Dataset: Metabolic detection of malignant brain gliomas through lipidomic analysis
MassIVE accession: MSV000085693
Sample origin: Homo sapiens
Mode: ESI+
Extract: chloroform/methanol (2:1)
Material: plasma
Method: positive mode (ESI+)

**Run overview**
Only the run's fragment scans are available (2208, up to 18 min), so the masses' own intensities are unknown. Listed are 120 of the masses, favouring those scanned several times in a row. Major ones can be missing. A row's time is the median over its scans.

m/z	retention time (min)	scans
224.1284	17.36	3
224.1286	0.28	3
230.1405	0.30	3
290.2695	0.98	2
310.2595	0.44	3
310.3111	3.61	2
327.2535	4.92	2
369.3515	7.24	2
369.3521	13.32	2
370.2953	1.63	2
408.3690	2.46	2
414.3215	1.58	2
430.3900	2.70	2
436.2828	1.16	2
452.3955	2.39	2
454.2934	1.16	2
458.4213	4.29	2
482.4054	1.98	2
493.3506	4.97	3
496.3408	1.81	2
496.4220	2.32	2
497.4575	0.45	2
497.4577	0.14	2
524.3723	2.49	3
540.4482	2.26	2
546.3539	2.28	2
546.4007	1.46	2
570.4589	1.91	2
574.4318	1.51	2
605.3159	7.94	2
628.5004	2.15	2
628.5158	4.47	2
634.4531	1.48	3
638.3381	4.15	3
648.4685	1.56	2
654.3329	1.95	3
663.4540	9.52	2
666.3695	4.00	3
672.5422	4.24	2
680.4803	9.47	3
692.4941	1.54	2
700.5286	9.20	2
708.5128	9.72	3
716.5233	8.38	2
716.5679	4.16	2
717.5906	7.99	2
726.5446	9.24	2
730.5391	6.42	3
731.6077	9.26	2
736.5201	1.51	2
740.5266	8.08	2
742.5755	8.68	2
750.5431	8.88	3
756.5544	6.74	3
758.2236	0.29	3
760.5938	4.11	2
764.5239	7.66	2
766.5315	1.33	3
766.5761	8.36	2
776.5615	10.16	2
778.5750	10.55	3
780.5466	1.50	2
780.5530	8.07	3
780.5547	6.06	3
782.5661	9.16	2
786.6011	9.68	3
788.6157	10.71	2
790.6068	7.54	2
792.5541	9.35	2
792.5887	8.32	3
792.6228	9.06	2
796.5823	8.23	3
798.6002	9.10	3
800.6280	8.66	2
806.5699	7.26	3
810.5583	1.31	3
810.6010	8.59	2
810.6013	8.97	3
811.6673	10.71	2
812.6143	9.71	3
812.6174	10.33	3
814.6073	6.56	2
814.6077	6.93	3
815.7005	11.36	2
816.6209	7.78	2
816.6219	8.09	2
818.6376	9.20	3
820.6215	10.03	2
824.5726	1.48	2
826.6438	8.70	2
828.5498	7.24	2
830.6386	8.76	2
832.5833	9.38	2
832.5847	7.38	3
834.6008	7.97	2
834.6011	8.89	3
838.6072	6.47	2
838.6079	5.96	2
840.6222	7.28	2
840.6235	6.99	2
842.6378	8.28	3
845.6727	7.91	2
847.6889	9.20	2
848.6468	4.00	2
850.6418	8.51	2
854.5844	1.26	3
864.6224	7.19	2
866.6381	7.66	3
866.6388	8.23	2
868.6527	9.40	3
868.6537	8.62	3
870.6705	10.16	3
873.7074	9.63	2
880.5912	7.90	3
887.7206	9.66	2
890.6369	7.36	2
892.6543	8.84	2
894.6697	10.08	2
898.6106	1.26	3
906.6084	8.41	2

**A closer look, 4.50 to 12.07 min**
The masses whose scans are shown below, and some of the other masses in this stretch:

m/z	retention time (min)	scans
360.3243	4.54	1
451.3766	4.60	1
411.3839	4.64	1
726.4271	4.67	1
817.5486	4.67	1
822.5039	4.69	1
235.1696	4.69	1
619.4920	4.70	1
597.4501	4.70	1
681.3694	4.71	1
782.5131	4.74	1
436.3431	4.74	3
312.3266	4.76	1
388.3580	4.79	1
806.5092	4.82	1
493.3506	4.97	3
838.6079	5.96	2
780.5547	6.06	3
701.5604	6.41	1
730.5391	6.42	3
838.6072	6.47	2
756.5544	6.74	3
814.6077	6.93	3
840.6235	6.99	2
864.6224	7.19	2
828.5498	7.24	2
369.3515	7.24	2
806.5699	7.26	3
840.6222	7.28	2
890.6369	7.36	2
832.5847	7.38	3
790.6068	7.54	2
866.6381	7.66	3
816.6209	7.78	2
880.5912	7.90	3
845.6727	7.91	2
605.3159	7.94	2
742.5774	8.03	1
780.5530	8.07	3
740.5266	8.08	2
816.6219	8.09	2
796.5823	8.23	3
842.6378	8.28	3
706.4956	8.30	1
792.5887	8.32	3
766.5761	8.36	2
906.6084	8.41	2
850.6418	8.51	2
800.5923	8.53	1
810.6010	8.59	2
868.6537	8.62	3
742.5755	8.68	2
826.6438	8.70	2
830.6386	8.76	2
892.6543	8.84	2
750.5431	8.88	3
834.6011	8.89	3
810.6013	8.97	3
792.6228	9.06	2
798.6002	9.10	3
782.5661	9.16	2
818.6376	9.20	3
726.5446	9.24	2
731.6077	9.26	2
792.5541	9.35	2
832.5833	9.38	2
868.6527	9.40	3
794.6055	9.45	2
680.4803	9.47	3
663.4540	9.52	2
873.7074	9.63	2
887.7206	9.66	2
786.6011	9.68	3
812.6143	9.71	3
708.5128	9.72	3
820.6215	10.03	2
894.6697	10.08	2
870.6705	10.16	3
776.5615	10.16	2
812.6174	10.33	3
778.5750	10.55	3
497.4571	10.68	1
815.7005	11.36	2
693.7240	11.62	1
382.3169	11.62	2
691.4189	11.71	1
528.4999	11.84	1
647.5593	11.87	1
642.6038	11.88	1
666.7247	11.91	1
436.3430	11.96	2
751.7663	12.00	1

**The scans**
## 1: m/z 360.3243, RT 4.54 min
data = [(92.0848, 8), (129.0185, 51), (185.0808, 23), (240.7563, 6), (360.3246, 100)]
Ion formula C22H43NNaO+; adduct and structure open. This ion alone may not settle the call.

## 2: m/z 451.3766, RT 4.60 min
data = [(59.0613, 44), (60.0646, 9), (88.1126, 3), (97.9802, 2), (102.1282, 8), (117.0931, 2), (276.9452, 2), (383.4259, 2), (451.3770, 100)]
Fragments with one fitting formula: 102.1282 C6H16N+, 88.1126 C5H14N+, 59.0613 C2H7N2+.

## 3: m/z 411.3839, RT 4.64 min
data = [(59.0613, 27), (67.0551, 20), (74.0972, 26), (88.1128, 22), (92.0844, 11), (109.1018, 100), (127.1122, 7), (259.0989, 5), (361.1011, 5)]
Tentative composition C26H51O3+. Estimated probability 0.72.
Ranked candidates for C26H50O3 [M+H]+:
  0.20 6-(oxiran-2-yl)hexyl octadecanoate, CCCCCCCCCCCCCCCCCC(=O)OCCCCCCC1CO1
  0.12 4-(oxolan-2-yl)butan-2-yl octadecanoate, CCCCCCCCCCCCCCCCCC(=O)OC(C)CCC1CCCO1
  0.05 octyl (Z,12R)-12-hydroxyoctadec-9-enoate, CCCCCCCCOC(=O)CCCCCCCC=CCC(O)CCCCCC
  0.63 not listed
Annotated peaks:
  67.0551 = C5H7+
  109.1018 = C8H13+
  127.1122 = C8H15O+

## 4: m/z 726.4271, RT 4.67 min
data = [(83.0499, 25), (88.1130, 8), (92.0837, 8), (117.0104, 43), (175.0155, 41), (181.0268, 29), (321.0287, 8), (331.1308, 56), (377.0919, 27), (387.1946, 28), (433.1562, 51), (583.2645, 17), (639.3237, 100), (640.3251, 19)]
Fragments with one fitting formula: 88.1130 C5H14N+, 83.0499 C5H7O+.

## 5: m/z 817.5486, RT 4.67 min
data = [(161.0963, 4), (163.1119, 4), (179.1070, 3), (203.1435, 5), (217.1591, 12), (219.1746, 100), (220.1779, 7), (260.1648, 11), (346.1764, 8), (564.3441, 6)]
Ion C48H73N4O7+, likely [M+NH4]+ of C48H69N3O7; structure open. Estimated probability 0.77. Class: Benzene and substituted derivatives.
Ranked candidates for C48H69N3O7 [M+NH4]+:
  0.06 CC(C)(C)c1cc(Cn2c(=O)n(Cc3cc(C(C)(C)C)c(O)c(C(C)(C)C)c3)c(=O)n(Cc3cc(C(C)(C)C)c(O)c(C(C)(C)CO)c3)c2=O)cc(C(C)(C)C)c1O (in silico)
  0.06 CC(C)(C)c1cc(Cn2c(=O)n(Cc3cc(C(C)(C)C)c(O)c(C(C)(C)C)c3)c(=O)n(C(O)c3cc(C(C)(C)C)c(O)c(C(C)(C)C)c3)c2=O)cc(C(C)(C)C)c1O (in silico)
  0.88 not listed
Annotated peaks:
  203.1435 = C14H19O+
  217.1591 = C15H21O+
  219.1746 = C15H23O+
  564.3441 = C33H46N3O5+

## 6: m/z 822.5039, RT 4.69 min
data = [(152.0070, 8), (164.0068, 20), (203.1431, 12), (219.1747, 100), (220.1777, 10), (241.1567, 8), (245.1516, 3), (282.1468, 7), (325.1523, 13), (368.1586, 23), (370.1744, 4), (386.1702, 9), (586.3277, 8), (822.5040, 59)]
Elutes with scan 5, and together they fit one molecule, C48H69N3O7, as [M+NH4]+ there and [M+Na]+ here. The ion is then C48H69N3NaO7+.
Ranked candidates for C48H69N3O7 [M+Na]+:
  0.09 CC(C)(C)c1cc(Cn2c(=O)n(Cc3cc(C(C)(C)C)c(O)c(C(C)(C)C)c3)c(=O)n(C(O)c3cc(C(C)(C)C)c(O)c(C(C)(C)C)c3)c2=O)cc(C(C)(C)C)c1O (in silico)
  0.05 CC(C)(C)c1cc(Cn2c(=O)n(Cc3cc(C(C)(C)C)c(O)c(C(C)(C)C)c3)c(=O)n(Cc3cc(C(C)(C)C)c(O)c(C(C)(C)CO)c3)c2=O)cc(C(C)(C)C)c1O (in silico)
  0.86 not listed
Annotated peaks:
  152.0070 = C3H3N3NaO3+
  164.0068 = C4H3N3NaO3+
  203.1431 = C12H17N3+•
  219.1747 = C15H23O+
  368.1586 = C18H23N3NaO4+
  386.1702 = C18H25N3NaO5+
  586.3277 = C33H45N3NaO5+
  822.5040 = C48H69N3NaO7+ precursor

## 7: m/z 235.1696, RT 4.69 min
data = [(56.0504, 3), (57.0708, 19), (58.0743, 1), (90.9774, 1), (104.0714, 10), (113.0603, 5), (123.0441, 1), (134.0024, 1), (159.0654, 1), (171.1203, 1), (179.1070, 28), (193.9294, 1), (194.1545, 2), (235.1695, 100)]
Ion C15H23O2+, likely [M+H]+ of C15H22O2; structure open. A better scan would help confirm this. Estimated probability 0.77.
Ranked candidates for C15H22O2 [M+H]+:
  0.20 3,5-Ditert-butyl-4-hydroxybenzaldehyde, CC(C)(C)c1cc(C=O)cc(C(C)(C)C)c1O
  0.18 Petasol, C=C(C)C1CC2(C)C(=CC1=O)CCC(O)C2C
  0.05 3,5-Di-tert-butylsalicylaldehyde, CC(C)(C)c1cc(C=O)c(O)c(C(C)(C)C)c1
  0.57 not listed
Annotated peaks:
  57.0708 = C4H9+
  113.0603 = C6H9O2+
  179.1070 = C11H15O2+
  235.1695 = C15H23O2+ precursor

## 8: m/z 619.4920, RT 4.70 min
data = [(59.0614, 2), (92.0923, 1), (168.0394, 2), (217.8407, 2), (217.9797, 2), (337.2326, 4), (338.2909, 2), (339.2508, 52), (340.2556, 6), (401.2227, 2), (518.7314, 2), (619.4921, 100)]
Tentative composition C36H68NaO6+. This ion alone may not settle the call.

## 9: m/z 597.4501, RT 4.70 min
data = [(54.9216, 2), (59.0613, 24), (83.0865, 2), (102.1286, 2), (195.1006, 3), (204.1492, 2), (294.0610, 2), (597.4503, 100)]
Fragments with one fitting formula: 102.1286 C6H16N+, 83.0865 C6H11+, 59.0613 C2H7N2+.

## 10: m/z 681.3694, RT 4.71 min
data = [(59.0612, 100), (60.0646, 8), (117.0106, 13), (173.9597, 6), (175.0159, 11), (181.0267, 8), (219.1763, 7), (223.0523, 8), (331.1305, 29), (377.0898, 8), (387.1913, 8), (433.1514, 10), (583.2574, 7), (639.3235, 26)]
Losses from the precursor: C3H6 to 639.3235. Fragments with one fitting formula: 59.0612 C2H7N2+.

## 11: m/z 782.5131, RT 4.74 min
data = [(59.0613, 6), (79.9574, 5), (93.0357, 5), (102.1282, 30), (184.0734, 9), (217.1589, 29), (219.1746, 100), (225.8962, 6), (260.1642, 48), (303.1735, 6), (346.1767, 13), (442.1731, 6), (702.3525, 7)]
Fragments with one fitting formula: 102.1282 C6H16N+, 59.0613 C2H7N2+.

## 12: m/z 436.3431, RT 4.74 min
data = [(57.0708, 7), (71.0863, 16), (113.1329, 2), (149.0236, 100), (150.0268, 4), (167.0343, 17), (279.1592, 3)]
Ion C26H46NO4+, likely [M+NH4]+ of C26H42O4; structure open. Estimated probability 0.93. Class: Benzene and substituted derivatives.
Ranked candidates for C26H42O4 [M+NH4]+:
  0.11 Dinonyl phthalate, CCCCCCCCCOC(=O)c1ccccc1C(=O)OCCCCCCCCC
  0.05 Octyl decyl phthalate, CCCCCCCCCCOC(=O)c1ccccc1C(=O)OCCCCCCCC
  0.04 1-O-heptyl 2-O-undecyl benzene-1,2-dicarboxylate, CCCCCCCCCCCOC(=O)c1ccccc1C(=O)OCCCCCCC
  0.03 bis(2-ethylheptyl) benzene-1,2-dicarboxylate, CCCCCC(CC)COC(=O)c1ccccc1C(=O)OCC(CC)CCCCC
  0.77 not listed
Annotated peaks:
  57.0708 = C4H9+
  71.0863 = C5H11+
  149.0236 = C8H5O3+
  167.0343 = C8H7O4+

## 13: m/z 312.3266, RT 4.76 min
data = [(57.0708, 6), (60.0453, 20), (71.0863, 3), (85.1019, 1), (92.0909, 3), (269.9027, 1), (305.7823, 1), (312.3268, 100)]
[M+H]+ of C20H41NO; a weak lead is N-octadecylacetamide, CCCCCCCCCCCCCCCCCCNC(C)=O or something close to it. Estimated probability 0.68.
Annotated peaks:
  57.0708 = C4H9+
  60.0453 = C2H6NO+
  71.0863 = C5H11+
  85.1019 = C6H13+
  312.3268 = C20H42NO+ precursor

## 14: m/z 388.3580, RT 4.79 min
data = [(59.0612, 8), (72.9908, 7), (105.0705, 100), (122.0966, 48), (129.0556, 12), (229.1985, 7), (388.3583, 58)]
[M+H]+ of C26H45NO; a weak lead is N-(2-phenylethyl)octadecanamide, CCCCCCCCCCCCCCCCCC(=O)NCCc1ccccc1 or something close to it. The candidate was generated in silico. Estimated probability 0.66. Class: Fatty Acyls.
Annotated peaks:
  105.0705 = C8H9+
  122.0966 = C8H12N+
  388.3583 = C26H46NO+ precursor

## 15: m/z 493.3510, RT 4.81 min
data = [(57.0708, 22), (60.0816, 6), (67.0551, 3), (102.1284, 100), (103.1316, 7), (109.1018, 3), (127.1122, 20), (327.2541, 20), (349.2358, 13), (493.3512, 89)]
Ion formula C27H50NaO6+; adduct and structure open.

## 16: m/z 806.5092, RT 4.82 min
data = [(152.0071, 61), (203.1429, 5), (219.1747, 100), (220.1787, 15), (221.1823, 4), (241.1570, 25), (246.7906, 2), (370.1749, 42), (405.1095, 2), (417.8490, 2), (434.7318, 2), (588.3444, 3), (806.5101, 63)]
Tentatively Irganox 3114, CC(C)(C)c1cc(Cn2c(=O)n(Cc3cc(C(C)(C)C)c(O)c(C(C)(C)C)c3)c(=O)n(Cc3cc(C(C)(C)C)c(O)c(C(C)(C)C)c3)c2=O)cc(C(C)(C)C)c1O (C48H69N3O6, [M+Na]+). Estimated probability 0.69. Class: Benzene and substituted derivatives.
Ranked candidates for C48H69N3O6 [M+Na]+:
  0.69 Irganox 3114, CC(C)(C)c1cc(Cn2c(=O)n(Cc3cc(C(C)(C)C)c(O)c(C(C)(C)C)c3)c(=O)n(Cc3cc(C(C)(C)C)c(O)c(C(C)(C)C)c3)c2=O)cc(C(C)(C)C)c1O
  0.31 not listed
Annotated peaks:
  152.0071 = C3H3N3NaO3+
  219.1747 = C15H23O+
  370.1749 = C18H25N3NaO4+
  806.5101 = C48H69N3NaO6+ precursor

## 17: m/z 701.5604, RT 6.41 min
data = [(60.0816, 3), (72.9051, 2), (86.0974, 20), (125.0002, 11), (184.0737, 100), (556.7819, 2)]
Level 3: SM 34:2;O2 | C39H77N2O6P | [M+H]+.
Annotated peaks:
  86.0974 = C5H12N+
  125.0002 = C2H6O4P+
  184.0737 = C5H15NO4P+

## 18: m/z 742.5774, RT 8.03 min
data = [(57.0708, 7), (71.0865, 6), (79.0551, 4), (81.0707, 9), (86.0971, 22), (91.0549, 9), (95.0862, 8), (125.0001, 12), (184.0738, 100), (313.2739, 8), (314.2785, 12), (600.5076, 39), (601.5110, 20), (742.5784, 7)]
Lipid: PC O-34:3 (C42H80NO7P, [M+H]+).
Annotated peaks:
  57.0708 = C4H9+
  71.0865 = C5H11+
  81.0707 = C6H9+
  86.0971 = C5H12N+
  91.0549 = C7H7+
  95.0862 = C7H11+
  125.0001 = C2H6O4P+
  184.0738 = C5H15NO4P+
  601.5110 = C38H67NO4+•
  742.5784 = C42H81NO7P+ precursor

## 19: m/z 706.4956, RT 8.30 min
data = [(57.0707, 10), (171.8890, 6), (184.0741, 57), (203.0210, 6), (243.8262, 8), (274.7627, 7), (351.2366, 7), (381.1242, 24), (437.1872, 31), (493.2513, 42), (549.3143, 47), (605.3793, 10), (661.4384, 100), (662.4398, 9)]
Losses from the precursor: C2H7N to 661.4384. Fragments with one fitting formula: 57.0707 C4H9+.

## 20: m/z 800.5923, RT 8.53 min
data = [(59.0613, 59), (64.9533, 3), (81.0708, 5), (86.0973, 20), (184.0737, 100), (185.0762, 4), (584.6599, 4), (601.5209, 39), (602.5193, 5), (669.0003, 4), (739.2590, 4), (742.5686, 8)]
Fragments with one fitting formula: 86.0973 C5H12N+, 59.0613 C2H7N2+.

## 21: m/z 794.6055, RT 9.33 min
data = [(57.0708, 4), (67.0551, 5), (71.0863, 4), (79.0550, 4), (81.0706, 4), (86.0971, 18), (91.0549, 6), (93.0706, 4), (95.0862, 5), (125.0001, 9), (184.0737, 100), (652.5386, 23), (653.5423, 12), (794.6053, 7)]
[M+H]+ of PC O-38:5, C46H84NO7P (rule-based lipid annotation).
Annotated peaks:
  67.0551 = C5H7+
  79.0550 = C6H7+
  81.0706 = C6H9+
  86.0971 = C5H12N+
  91.0549 = C7H7+
  95.0862 = C7H11+
  125.0001 = C2H6O4P+
  184.0737 = C5H15NO4P+
  653.5423 = C42H71NO4+•
  794.6053 = C46H85NO7P+ precursor

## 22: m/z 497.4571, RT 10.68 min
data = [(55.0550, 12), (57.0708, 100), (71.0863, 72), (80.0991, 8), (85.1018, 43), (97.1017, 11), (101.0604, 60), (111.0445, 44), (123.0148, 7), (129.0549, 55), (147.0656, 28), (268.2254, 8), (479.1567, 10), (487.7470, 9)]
Tentative composition C31H61O4+. Estimated probability 0.81.
Annotated peaks:
  55.0550 = C4H7+
  57.0708 = C4H9+
  71.0863 = C5H11+
  85.1018 = C6H13+
  97.1017 = C7H13+
  101.0604 = C5H9O2+
  111.0445 = C6H7O2+
  129.0549 = C6H9O3+
  147.0656 = C6H11O4+

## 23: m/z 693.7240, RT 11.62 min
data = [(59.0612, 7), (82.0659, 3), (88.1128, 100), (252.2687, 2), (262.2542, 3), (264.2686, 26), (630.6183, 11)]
Tentative formulas, best first: C45H93N2O2+, score 0.64. The first would be C45H92N2O2 as [M+H]+. Under C45H93N2O2+: assigned ions: 88.1128 C5H14N+, 59.0612 C2H7N2+.

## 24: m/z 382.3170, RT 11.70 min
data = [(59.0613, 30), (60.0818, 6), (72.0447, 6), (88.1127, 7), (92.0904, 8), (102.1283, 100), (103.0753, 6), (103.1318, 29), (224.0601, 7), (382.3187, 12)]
Fragments with one fitting formula: 102.1283 C6H16N+, 88.1127 C5H14N+, 72.0447 C3H6NO+, 59.0613 C2H7N2+.

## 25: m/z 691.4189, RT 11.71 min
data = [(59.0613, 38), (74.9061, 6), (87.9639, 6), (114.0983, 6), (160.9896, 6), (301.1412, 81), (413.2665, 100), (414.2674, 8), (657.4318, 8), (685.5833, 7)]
Ion C40H60NaO8+, likely [M+Na]+ of C40H60O8; structure open.

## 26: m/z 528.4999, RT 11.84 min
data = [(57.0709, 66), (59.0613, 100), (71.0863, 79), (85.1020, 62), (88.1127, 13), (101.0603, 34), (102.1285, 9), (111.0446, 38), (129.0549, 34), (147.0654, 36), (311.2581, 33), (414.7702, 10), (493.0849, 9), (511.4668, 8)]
Ion C32H66NO4+, likely [M+NH4]+ of C32H62O4; structure open. Estimated probability 0.90.
Ranked candidates for C32H62O4 [M+NH4]+:
  0.16 bis(11-methyldodecyl) hexanedioate, CC(C)CCCCCCCCCCOC(=O)CCCCC(=O)OCCCCCCCCCCC(C)C
  0.12 ditridecyl hexanedioate, CCCCCCCCCCCCCOC(=O)CCCCC(=O)OCCCCCCCCCCCCC
  0.72 not listed
Annotated peaks:
  57.0709 = C4H9+
  71.0863 = C5H11+
  85.1020 = C6H13+
  101.0603 = C5H9O2+
  111.0446 = C6H7O2+
  129.0549 = C6H9O3+
  147.0654 = C6H11O4+

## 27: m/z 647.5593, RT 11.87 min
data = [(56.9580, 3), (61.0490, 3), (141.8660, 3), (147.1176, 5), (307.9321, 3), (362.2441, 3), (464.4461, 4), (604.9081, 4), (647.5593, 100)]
Ion formula C39H76NaO5+; adduct and structure open. A better scan would help confirm this.

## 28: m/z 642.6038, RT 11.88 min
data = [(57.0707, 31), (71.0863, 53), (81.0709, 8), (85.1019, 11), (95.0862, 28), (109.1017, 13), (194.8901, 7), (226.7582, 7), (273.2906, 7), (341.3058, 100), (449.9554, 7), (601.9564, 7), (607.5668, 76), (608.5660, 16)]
[M+NH4]+ of DG 18:0_18:0, C39H76O5 (rule-based lipid annotation).
Annotated peaks:
  57.0707 = C4H9+
  71.0863 = C5H11+
  81.0709 = C6H9+
  85.1019 = C6H13+
  95.0862 = C7H11+
  109.1017 = C8H13+
  341.3058 = C21H41O3+
  607.5668 = C39H75O4+
  608.5660 = C38H74NO4+

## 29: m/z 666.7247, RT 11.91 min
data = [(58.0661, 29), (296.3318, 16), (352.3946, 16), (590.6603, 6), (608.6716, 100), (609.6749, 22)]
Tentative formulas, best first: C43H92N3O+, score 0.18. Fragments with one fitting formula: 58.0661 C3H8N+.

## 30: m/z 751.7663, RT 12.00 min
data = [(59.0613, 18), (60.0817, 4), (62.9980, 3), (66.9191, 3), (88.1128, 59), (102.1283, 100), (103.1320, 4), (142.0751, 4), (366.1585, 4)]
Tentative composition C48H99N2O3+. A better scan would help confirm this. Estimated probability 0.69.
Annotated peaks:
  59.0613 = C2H7N2+
  60.0817 = C3H10N+
  88.1128 = C5H14N+
  102.1283 = C6H16N+

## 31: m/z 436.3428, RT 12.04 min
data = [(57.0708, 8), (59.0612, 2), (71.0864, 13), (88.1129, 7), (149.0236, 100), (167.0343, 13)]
Ion C26H46NO4+, likely [M+NH4]+ of C26H42O4; structure open. Estimated probability 0.92.
Ranked candidates for C26H42O4 [M+NH4]+:
  0.11 Dinonyl phthalate, CCCCCCCCCOC(=O)c1ccccc1C(=O)OCCCCCCCCC
  0.05 Octyl decyl phthalate, CCCCCCCCCCOC(=O)c1ccccc1C(=O)OCCCCCCCC
  0.04 1-O-heptyl 2-O-undecyl benzene-1,2-dicarboxylate, CCCCCCCCCCCOC(=O)c1ccccc1C(=O)OCCCCCCC
  0.03 bis(2-ethylheptyl) benzene-1,2-dicarboxylate, CCCCCC(CC)COC(=O)c1ccccc1C(=O)OCC(CC)CCCCC
  0.77 not listed
Annotated peaks:
  57.0708 = C4H9+
  71.0864 = C5H11+
  149.0236 = C8H5O3+
  167.0343 = C8H7O4+

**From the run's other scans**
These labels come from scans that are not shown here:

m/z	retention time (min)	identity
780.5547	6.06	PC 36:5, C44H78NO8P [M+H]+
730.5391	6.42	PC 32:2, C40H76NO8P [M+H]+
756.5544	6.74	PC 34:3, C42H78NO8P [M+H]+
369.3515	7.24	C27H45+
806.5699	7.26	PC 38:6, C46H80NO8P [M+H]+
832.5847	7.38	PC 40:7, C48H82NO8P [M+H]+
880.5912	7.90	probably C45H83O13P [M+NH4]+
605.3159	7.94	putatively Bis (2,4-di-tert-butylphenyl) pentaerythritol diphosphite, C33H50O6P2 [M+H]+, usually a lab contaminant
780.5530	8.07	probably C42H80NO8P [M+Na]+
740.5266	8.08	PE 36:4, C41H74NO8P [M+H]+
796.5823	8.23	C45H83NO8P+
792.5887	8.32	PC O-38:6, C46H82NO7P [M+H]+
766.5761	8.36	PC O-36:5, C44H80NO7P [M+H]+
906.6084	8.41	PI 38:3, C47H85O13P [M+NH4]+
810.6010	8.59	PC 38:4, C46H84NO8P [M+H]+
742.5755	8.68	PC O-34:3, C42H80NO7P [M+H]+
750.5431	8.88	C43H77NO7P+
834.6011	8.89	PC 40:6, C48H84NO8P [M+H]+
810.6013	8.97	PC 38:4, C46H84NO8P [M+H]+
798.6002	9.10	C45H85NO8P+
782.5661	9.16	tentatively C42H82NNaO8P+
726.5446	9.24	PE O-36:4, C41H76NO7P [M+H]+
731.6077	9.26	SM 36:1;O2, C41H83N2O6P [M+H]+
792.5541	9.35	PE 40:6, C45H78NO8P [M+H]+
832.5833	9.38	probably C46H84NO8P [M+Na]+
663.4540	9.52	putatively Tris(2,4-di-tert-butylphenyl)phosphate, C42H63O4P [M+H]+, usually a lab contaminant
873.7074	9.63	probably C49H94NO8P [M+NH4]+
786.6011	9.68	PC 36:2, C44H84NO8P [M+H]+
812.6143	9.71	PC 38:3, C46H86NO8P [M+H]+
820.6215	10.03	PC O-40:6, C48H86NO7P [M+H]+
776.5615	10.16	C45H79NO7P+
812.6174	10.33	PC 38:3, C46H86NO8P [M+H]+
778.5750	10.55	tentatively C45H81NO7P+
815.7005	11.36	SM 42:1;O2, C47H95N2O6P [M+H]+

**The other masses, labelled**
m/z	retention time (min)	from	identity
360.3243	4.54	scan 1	probably C22H43NNaO+
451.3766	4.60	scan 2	no label
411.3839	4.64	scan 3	tentatively C26H51O3+
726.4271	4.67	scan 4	no label
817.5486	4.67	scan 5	probably C48H69N3O7 [M+NH4]+
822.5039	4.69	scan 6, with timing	probably [M+Na]+ of the molecule that gives 817.5486 (C48H69N3O7)
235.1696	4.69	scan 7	probably C15H22O2 [M+H]+
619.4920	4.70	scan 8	tentatively C36H68NaO6+
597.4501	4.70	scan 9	no label
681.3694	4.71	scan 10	no label
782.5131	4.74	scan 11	no label
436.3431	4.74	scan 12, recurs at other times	probably C26H42O4 [M+NH4]+ (perhaps background, or a peak's tail)
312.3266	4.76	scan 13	tentatively N-octadecylacetamide or an isomer, C20H41NO [M+H]+
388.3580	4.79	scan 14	tentatively N-(2-phenylethyl)octadecanamide or an isomer, C26H45NO [M+H]+
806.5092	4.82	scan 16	tentatively Irganox 3114, C48H69N3O6 [M+Na]+, usually a lab contaminant
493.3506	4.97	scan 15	probably C27H50NaO6+
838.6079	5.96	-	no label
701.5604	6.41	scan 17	SM 34:2;O2, C39H77N2O6P [M+H]+
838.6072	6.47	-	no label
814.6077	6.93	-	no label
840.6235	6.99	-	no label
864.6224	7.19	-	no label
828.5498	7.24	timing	probably [M+Na]+ of the molecule that gives 806.5699 (PC 38:6)
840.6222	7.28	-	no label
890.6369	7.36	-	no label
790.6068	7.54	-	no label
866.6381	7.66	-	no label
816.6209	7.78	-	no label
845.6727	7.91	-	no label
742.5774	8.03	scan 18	PC O-34:3, C42H80NO7P [M+H]+
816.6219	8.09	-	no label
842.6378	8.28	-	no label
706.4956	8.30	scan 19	no label
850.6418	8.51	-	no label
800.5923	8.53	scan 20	no label
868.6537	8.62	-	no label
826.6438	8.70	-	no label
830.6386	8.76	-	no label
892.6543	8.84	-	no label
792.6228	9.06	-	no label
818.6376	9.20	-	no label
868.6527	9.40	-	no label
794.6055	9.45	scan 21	PC O-38:5, C46H84NO7P [M+H]+
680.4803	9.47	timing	probably [M+NH4]+ of the molecule that gives 663.4540 (putatively Tris(2,4-di-tert-butylphenyl)phosphate), usually a lab contaminant
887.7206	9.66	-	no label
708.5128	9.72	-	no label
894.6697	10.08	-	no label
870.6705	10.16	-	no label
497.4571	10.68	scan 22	tentatively C31H61O4+
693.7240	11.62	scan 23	no label
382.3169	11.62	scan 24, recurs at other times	no label (perhaps background, or a peak's tail)
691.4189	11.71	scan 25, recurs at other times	probably C40H60O8 [M+Na]+ (perhaps background, or a peak's tail)
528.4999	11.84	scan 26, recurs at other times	probably C32H62O4 [M+NH4]+ (perhaps background, or a peak's tail)
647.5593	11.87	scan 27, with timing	probably [M+Na]+ of the molecule that gives 642.6038 (DG 18:0_18:0)
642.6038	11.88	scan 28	DG 18:0_18:0, C39H76O5 [M+NH4]+
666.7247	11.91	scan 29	no label
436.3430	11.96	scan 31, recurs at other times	probably C26H42O4 [M+NH4]+ (perhaps background, or a peak's tail)
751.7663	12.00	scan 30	tentatively C48H99N2O3+

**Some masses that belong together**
- At 4.67 min, 2 masses probably come from one molecule, C48H69N3O7: 817.5486 [M+NH4]+ and 822.5039 [M+Na]+.
- At 7.26 min, 2 masses probably come from one molecule, PC 38:6 (C46H80NO8P): 806.5699 [M+H]+ and 828.5498 [M+Na]+.
- At 9.52 min, 2 masses probably come from one molecule, putatively Tris(2,4-di-tert-butylphenyl)phosphate (C42H63O4P), usually a lab contaminant: 663.4540 [M+H]+ and 680.4803 [M+NH4]+.
- At 11.88 min, 2 masses probably come from one molecule, DG 18:0_18:0 (C39H76O5): 642.6038 [M+NH4]+ and 647.5593 [M+Na]+.